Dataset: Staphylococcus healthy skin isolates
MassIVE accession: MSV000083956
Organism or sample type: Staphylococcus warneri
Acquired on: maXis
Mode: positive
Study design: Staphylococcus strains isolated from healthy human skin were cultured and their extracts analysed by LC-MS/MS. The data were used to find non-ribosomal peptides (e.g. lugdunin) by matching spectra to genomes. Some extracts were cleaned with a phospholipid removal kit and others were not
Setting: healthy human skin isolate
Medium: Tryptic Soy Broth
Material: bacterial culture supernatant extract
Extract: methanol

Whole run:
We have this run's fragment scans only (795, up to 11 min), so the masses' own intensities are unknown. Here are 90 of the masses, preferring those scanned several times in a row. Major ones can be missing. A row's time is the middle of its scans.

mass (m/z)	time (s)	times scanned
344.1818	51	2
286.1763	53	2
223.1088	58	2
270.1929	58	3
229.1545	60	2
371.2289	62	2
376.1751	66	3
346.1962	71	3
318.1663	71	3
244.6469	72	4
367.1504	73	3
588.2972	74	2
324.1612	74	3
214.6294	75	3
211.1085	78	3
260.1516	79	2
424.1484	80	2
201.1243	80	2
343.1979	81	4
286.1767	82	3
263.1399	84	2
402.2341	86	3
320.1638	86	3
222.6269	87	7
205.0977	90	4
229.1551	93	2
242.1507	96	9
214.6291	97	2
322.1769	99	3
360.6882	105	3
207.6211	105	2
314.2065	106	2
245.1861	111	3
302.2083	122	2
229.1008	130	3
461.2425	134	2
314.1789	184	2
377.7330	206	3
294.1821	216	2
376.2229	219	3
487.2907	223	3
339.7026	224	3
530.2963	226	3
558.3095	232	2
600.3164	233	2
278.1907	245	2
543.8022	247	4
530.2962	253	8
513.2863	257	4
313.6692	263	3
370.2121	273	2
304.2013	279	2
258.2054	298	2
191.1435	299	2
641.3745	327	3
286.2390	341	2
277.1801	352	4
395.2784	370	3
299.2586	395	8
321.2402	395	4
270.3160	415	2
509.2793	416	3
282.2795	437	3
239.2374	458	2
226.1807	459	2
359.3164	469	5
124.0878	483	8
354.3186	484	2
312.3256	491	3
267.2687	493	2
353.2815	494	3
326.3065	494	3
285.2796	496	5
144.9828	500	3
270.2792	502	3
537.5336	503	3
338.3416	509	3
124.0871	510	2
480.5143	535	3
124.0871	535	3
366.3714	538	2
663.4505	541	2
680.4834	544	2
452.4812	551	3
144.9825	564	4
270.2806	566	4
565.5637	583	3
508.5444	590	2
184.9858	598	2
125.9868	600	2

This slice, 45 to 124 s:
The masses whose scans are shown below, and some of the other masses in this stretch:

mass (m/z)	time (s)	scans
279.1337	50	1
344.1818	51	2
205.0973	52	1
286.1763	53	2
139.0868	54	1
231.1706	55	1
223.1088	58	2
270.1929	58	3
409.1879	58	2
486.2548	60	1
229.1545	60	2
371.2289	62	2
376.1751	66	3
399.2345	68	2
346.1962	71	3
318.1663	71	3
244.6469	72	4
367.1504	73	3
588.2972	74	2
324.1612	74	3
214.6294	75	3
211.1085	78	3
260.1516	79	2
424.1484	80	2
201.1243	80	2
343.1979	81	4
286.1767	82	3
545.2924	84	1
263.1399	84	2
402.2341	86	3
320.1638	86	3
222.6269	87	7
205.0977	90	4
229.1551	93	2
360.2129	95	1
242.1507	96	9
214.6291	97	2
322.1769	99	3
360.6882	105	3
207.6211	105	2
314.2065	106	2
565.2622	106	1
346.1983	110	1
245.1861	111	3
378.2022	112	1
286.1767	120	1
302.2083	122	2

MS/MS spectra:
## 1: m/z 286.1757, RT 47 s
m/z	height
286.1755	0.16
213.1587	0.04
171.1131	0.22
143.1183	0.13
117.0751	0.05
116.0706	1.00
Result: C13H24N3O4+; most likely C13H23N3O4 as [M+H]+. No structure assigned. Confidence 0.97. Class: Carboxylic acids and derivatives.
Peaks:
286.1755 C13H24N3O4+ precursor
213.1587 C11H21N2O2+ (loss of C2H3NO2)
171.1131 C8H15N2O2+
143.1183 C7H15N2O+
116.0706 C5H10NO2+
Candidates for C13H23N3O4 [M+H]+, with the chance of each:
0.14 Gly-Leu-Pro, CC(C)CC(NC(=O)CN)C(=O)N1CCCC1C(=O)O
0.09 Ala-Val-Pro, CC(N)C(=O)NC(C(=O)N1CCCC1C(=O)O)C(C)C
0.06 Gly-Ile-Pro, CCC(C)C(NC(=O)CN)C(=O)N1CCCC1C(=O)O
0.06 CC(C)CC(N)C(=O)NCC(=O)N1CCCC1C(=O)O
0.03 Val-Ala-Pro, CC(NC(=O)C(N)C(C)C)C(=O)N1CCCC1C(=O)O
0.62 other

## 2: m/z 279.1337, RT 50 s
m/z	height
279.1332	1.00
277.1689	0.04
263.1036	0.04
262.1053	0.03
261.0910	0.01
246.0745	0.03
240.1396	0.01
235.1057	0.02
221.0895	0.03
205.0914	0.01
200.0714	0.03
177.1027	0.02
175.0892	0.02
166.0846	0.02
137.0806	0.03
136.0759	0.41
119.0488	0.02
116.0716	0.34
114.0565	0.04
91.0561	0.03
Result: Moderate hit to tyrosyl-proline, NC(Cc1ccc(O)cc1)C(=O)N1CCCC1C(=O)O; C14H18N2O4 as [M+H]+. The formula is firmer than the structure. Compound class: Carboxylic acids and derivatives.
Peaks:
279.1332 C14H19N2O4+ precursor
262.1053 C14H16NO4+ (loss of NH3)
136.0759 C8H10NO+
119.0488 C8H7O+
116.0716 C5H10NO2+
114.0565 C5H8NO2+

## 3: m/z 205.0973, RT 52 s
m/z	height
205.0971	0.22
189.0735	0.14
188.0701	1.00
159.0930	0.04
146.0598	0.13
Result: The ion is C11H13N2O2+. Confidence 1.00. Class: Indoles and derivatives.
Peaks:
205.0971 C11H13N2O2+ precursor
188.0701 C11H10NO2+ (loss of NH3)
146.0598 C9H8NO+ (loss of C2H5NO)

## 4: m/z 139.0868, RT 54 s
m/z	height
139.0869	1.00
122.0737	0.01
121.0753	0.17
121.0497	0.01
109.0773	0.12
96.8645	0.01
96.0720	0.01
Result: C7H11N2O+; most likely C7H10N2O as [M+H]+. No structure assigned. Confidence 0.92.
Peaks:
139.0869 C7H11N2O+ precursor
121.0753 C7H9N2+ (loss of H2O)
109.0773 C6H9N2+ (loss of CH2O)
Candidates for C7H10N2O [M+H]+, with the chance of each:
0.26 2-(3-methylpyrazin-2-yl)ethanol, Cc1nccnc1CCO
0.21 2-(6-methylpyrazin-2-yl)ethanol, Cc1cncc(CCO)n1
0.05 2-(5-methylpyrazin-2-yl)ethanol, Cc1cnc(CCO)cn1
0.03 3-(2-methyl-1H-imidazol-5-yl)prop-2-en-1-ol, Cc1ncc(C=CCO)[nH]1
0.45 other

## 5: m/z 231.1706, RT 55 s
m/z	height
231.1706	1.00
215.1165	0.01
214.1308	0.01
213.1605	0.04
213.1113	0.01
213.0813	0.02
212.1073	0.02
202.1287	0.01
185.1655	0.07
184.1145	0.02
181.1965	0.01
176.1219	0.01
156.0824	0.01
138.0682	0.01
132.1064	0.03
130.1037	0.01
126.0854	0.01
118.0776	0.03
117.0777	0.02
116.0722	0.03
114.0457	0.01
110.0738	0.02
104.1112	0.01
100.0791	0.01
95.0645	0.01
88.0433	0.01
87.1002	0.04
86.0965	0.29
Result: C11H23N2O3+; most likely C11H22N2O3 as [M+H]+. No structure assigned. Confidence 0.92. Class: Carboxylic acids and derivatives.
Peaks:
231.1706 C11H23N2O3+ precursor
213.1605 C11H21N2O2+ (loss of H2O)
185.1655 C10H21N2O+ (loss of CH2O2)
116.0722 C5H10NO2+
86.0965 C5H12N+

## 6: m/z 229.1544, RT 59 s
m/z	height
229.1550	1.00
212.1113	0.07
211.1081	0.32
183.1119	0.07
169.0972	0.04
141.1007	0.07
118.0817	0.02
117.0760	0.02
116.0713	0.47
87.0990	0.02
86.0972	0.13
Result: The ion is C11H21N2O3+. Possibly formed in the source. Confidence 0.98.
Peaks:
229.1550 C11H21N2O3+ precursor
183.1119 C9H15N2O2+ (loss of C2H6O)
169.0972 C8H13N2O2+ (loss of C3H8O)
141.1007 C7H13N2O+ (loss of C4H8O2)
116.0713 C5H10NO2+
86.0972 C5H12N+

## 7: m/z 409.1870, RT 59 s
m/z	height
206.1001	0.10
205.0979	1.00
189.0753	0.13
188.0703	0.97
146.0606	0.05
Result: The ion is C22H25N4O4+. Confidence 0.99. Class: Indoles and derivatives.
Peaks:
205.0979 C11H13N2O2+
188.0703 C11H10NO2+
146.0606 C9H8NO+

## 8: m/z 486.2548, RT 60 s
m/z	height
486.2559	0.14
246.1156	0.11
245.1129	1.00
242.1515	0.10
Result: The ion is C21H36N5O8+. Confidence 1.00.
Peaks:
486.2559 C21H36N5O8+ precursor
245.1129 C10H17N2O5+

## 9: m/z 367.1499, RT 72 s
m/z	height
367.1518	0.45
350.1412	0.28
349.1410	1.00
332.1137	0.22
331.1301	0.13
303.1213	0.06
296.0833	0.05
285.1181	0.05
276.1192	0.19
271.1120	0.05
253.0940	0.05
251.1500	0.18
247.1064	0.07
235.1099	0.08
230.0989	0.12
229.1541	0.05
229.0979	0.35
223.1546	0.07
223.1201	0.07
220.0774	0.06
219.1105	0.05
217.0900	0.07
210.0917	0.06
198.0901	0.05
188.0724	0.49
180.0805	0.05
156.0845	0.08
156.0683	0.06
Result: C17H23N2O7+; most likely C17H22N2O7 as [M+H]+. No structure assigned. Confidence 0.93.
Peaks:
367.1518 C17H23N2O7+ precursor
349.1410 C17H21N2O6+ (loss of H2O)
332.1137 C17H18NO6+ (loss of H2O + NH3)
331.1301 C17H19N2O5+ (loss of 2 H2O)
247.1064 C13H15N2O3+
235.1099 C12H15N2O3+
229.0979 C13H13N2O2+
220.0774 C15H10NO+
210.0917 C14H12NO+
198.0901 C13H12NO+
188.0724 C11H10NO2+
180.0805 C13H10N+

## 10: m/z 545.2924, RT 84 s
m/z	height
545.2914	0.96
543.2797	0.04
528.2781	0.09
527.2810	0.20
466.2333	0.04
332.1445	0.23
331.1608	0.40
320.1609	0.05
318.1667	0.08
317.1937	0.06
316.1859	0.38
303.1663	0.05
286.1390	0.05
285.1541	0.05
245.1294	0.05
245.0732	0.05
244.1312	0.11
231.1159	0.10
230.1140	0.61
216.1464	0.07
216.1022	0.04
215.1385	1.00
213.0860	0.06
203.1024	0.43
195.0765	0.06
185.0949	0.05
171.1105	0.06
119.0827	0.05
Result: C23H41N6O9+; most likely C23H40N6O9 as [M+H]+. No structure assigned. Confidence 0.97.
Peaks:
545.2914 C23H41N6O9+ precursor
527.2810 C23H39N6O8+ (loss of H2O)
466.2333 C21H32N5O7+
331.1608 C13H23N4O6+
286.1390 C12H20N3O5+
230.1140 C9H16N3O4+
216.1464 C8H18N5O2+
216.1022 C13H14NO2+
215.1385 C10H19N2O3+
195.0765 C9H11N2O3+
185.0949 C13H13O+
119.0827 C4H11N2O2+
Candidates for C23H40N6O9 [M+H]+, with the chance of each:
0.11 CC(C)C(NC(=O)C1CCCN1C(=O)C(NC(=O)C(CCC(N)=O)NC(=O)C(N)C(C)O)C(C)O)C(=O)O (in silico)
0.09 CCC(C)C(N)C(=O)NC(C(=O)NC(C(=O)NC(CC(N)=O)C(=O)N1CCCC1C(=O)O)C(C)O)C(C)O
0.80 other

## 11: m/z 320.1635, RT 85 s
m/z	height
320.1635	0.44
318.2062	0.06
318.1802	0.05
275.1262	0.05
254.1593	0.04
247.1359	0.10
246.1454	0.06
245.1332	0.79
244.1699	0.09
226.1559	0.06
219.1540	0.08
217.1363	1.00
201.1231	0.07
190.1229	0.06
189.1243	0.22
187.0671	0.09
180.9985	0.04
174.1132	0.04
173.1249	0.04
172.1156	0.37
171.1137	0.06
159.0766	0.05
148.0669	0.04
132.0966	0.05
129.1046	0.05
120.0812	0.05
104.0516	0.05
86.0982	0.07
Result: C13H26N3O4S+; most likely C13H25N3O4S as [M+H]+. No structure assigned. Confidence 0.95. Class: Carboxylic acids and derivatives.
Peaks:
320.1635 C13H26N3O4S+ precursor
247.1359 C12H23O3S+ (loss of CH3N3O)
246.1454 C10H20N3O4+ (loss of C3H6S)
245.1332 C11H21N2O2S+ (loss of C2H5NO2)
226.1559 C11H20N3O2+ (loss of C2H6O2S)
219.1540 C10H23N2OS+
217.1363 C10H21N2OS+
201.1231 C9H17N2O3+
190.1229 C12H16NO+
189.1243 C8H17N2O3+
174.1132 C8H16NO3+
172.1156 C9H18NS+
171.1137 C8H15N2O2+
159.0766 C6H11N2O3+
120.0812 C8H10N+
104.0516 C4H10NS+
86.0982 C5H12N+
Candidates for C13H25N3O4S [M+H]+, with the chance of each:
0.12 Met-Leu-Gly, CSCCC(N)C(=O)NC(CC(C)C)C(=O)NCC(=O)O
0.11 Met-Ile-Gly, CCC(C)C(NC(=O)C(N)CCSC)C(=O)NCC(=O)O
0.77 other

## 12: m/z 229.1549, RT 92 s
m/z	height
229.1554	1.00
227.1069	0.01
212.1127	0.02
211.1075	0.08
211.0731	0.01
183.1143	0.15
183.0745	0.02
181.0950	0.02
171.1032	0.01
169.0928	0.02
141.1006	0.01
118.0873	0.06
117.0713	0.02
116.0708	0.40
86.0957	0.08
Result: C11H21N2O3+; most likely C11H20N2O3 as [M+H]+. No structure assigned. Confidence 0.95. Class: Carboxylic acids and derivatives.
Peaks:
229.1554 C11H21N2O3+ precursor
183.1143 C9H15N2O2+ (loss of C2H6O)
181.0950 C9H13N2O2+
118.0873 C5H12NO2+
116.0708 C5H10NO2+
86.0957 C5H12N+

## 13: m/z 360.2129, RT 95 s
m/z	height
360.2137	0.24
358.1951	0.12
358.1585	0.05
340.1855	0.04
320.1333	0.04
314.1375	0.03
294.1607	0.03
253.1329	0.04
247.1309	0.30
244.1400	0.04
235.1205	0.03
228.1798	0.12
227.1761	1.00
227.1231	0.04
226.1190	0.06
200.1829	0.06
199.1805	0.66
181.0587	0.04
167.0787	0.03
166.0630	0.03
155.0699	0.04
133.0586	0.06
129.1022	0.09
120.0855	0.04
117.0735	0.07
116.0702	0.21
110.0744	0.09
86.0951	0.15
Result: C16H30N3O6+; most likely C16H29N3O6 as [M+H]+. No structure assigned. Confidence 0.96.
Peaks:
360.2137 C16H30N3O6+ precursor
227.1761 C12H23N2O2+
227.1231 C7H19N2O6+
226.1190 C10H16N3O3+
199.1805 C11H23N2O+
181.0587 C8H9N2O3+
129.1022 C6H13N2O+
116.0702 C5H10NO2+
86.0951 C5H12N+
Candidates for C16H29N3O6 [M+H]+, with the chance of each:
0.11 Leu-Leu-Asp, CC(C)CC(N)C(=O)NC(CC(C)C)C(=O)NC(CC(=O)O)C(=O)O
0.10 Ile-Ile-Asp, CCC(C)C(N)C(=O)NC(C(=O)NC(CC(=O)O)C(=O)O)C(C)CC
0.10 Leu-Ile-Asp, CCC(C)C(NC(=O)C(N)CC(C)C)C(=O)NC(CC(=O)O)C(=O)O
0.10 Ile-Leu-Asp, CCC(C)C(N)C(=O)NC(CC(C)C)C(=O)NC(CC(=O)O)C(=O)O
0.59 other

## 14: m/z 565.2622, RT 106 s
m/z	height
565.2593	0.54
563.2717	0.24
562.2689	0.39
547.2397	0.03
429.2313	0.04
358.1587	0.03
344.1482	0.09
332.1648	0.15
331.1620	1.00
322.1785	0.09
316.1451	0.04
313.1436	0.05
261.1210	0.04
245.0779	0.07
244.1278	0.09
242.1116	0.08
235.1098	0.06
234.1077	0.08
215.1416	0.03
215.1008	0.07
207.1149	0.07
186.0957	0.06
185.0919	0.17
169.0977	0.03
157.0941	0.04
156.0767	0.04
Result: C25H37N6O9+; most likely C25H36N6O9 as [M+H]+. No structure assigned. Confidence 0.94. Class: Polypeptides.
Peaks:
565.2593 C25H37N6O9+ precursor
244.1278 C10H18N3O4+
234.1077 C8H16N3O5+
185.0919 C8H13N2O3+

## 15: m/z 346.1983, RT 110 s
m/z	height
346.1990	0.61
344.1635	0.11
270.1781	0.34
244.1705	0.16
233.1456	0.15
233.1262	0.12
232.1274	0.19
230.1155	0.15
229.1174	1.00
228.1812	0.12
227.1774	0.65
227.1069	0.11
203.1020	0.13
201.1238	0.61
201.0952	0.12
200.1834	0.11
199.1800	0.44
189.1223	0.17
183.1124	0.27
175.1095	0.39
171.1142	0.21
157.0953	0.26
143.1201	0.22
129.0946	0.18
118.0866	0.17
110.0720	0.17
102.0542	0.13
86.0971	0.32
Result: C15H28N3O6+; most likely C15H27N3O6 as [M+H]+. No structure assigned. Confidence 0.92.
Peaks:
346.1990 C15H28N3O6+ precursor
270.1781 C13H24N3O3+ (loss of C2H4O3)
233.1262 C13H17N2O2+
232.1274 C9H18N3O4+
229.1174 C10H17N2O4+
227.1774 C12H23N2O2+
203.1020 C8H15N2O4+
201.1238 C9H17N2O3+
199.1800 C11H23N2O+
189.1223 C8H17N2O3+
183.1124 C9H15N2O2+
171.1142 C8H15N2O2+
157.0953 C7H13N2O2+
118.0866 C5H12NO2+
110.0720 C5H8N3+
102.0542 C4H8NO2+
86.0971 C5H12N+
Candidates for C15H27N3O6 [M+H]+, with the chance of each:
0.05 Glu-Val-Val, CC(C)C(NC(=O)C(NC(=O)C(N)CCC(=O)O)C(C)C)C(=O)O
0.05 Asp-Ile-Val, CCC(C)C(NC(=O)C(N)CC(=O)O)C(=O)NC(C(=O)O)C(C)C
0.04 Val-Glu-Val, CC(C)C(N)C(=O)NC(CCC(=O)O)C(=O)NC(C(=O)O)C(C)C
0.86 other

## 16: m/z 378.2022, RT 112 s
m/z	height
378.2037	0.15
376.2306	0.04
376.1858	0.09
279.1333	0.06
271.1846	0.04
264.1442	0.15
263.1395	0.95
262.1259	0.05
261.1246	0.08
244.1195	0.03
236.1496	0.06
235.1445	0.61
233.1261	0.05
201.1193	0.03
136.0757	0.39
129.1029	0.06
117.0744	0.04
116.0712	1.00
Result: C19H28N3O5+; most likely C19H27N3O5 as [M+H]+. No structure assigned. Confidence 0.95. Class: Carboxylic acids and derivatives.
Peaks:
378.2037 C19H28N3O5+ precursor
279.1333 C14H19N2O4+ (loss of C5H9NO)
263.1395 C14H19N2O3+
261.1246 C14H17N2O3+
235.1445 C13H19N2O2+
136.0757 C8H10NO+
129.1029 C6H13N2O+
116.0712 C5H10NO2+
Candidates for C19H27N3O5 [M+H]+, with the chance of each:
0.13 Val-Tyr-Pro, CC(C)C(N)C(=O)NC(Cc1ccc(O)cc1)C(=O)N1CCCC1C(=O)O
0.04 Tyr-Val-Pro, CC(C)C(NC(=O)C(N)Cc1ccc(O)cc1)C(=O)N1CCCC1C(=O)O
0.83 other

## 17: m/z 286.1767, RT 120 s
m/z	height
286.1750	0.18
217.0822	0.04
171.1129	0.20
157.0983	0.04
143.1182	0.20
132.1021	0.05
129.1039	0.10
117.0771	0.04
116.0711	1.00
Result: C13H24N3O4+; most likely C13H23N3O4 as [M+H]+. No structure assigned. Confidence 0.95.
Peaks:
286.1750 C13H24N3O4+ precursor
171.1129 C8H15N2O2+
143.1182 C7H15N2O+
132.1021 C6H14NO2+
129.1039 C6H13N2O+
116.0711 C5H10NO2+
Candidates for C13H23N3O4 [M+H]+, with the chance of each:
0.05 Ala-Val-Pro, CC(N)C(=O)NC(C(=O)N1CCCC1C(=O)O)C(C)C
0.05 CC(C)CC(N)C(=O)NCC(=O)N1CCCC1C(=O)O
0.04 Gly-Leu-Pro, CC(C)CC(NC(=O)CN)C(=O)N1CCCC1C(=O)O
0.86 other

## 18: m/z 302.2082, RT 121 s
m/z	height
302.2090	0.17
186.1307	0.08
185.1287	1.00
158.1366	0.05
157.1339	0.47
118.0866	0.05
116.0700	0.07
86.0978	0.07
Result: C14H28N3O4+; most likely C14H27N3O4 as [M+H]+. No structure assigned. Confidence 0.99.
Peaks:
302.2090 C14H28N3O4+ precursor
185.1287 C9H17N2O2+
157.1339 C8H17N2O+
118.0866 C5H12NO2+
116.0700 C5H10NO2+
86.0978 C5H12N+
Candidates for C14H27N3O4 [M+H]+, with the chance of each:
0.07 Ala-Ile-Val, CCC(C)C(NC(=O)C(C)N)C(=O)NC(C(=O)O)C(C)C
0.05 Ala-Leu-Val, CC(C)CC(NC(=O)C(C)N)C(=O)NC(C(=O)O)C(C)C
0.88 other

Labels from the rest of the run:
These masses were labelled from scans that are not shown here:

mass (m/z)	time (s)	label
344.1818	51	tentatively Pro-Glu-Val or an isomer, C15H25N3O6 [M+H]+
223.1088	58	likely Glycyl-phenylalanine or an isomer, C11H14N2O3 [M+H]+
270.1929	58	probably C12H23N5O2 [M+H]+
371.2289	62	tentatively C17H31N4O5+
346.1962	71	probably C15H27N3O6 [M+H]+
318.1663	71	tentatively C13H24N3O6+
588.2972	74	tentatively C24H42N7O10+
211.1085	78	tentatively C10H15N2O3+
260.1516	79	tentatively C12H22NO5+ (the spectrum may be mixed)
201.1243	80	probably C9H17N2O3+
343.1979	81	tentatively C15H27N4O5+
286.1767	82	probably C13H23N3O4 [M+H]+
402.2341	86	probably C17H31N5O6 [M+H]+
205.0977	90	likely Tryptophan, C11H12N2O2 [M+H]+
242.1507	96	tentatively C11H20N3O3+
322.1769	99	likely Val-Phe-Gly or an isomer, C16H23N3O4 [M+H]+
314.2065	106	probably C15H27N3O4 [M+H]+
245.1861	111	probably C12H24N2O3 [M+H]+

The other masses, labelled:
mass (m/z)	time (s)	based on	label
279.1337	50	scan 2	tentatively tyrosyl-proline or an isomer, C14H18N2O4 [M+H]+
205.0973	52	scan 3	C11H13N2O2+
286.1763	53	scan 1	probably C13H23N3O4 [M+H]+
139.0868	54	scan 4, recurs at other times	probably C7H10N2O [M+H]+ (perhaps background, or a peak's tail)
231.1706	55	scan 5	probably C11H22N2O3 [M+H]+
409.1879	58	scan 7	C22H25N4O4+
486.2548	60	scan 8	C21H36N5O8+
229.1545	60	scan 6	C11H21N2O3+
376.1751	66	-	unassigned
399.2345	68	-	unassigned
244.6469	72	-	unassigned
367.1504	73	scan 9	probably C17H22N2O7 [M+H]+
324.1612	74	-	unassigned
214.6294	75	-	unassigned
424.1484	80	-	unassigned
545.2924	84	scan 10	probably C23H40N6O9 [M+H]+
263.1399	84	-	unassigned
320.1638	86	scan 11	probably C13H25N3O4S [M+H]+
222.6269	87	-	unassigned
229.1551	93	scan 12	probably C11H20N2O3 [M+H]+
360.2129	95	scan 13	probably C16H29N3O6 [M+H]+
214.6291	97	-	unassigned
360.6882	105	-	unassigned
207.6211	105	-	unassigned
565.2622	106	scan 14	probably C25H36N6O9 [M+H]+
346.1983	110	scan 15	probably C15H27N3O6 [M+H]+
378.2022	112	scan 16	probably C19H27N3O5 [M+H]+
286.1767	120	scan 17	probably C13H23N3O4 [M+H]+
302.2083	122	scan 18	probably C14H27N3O4 [M+H]+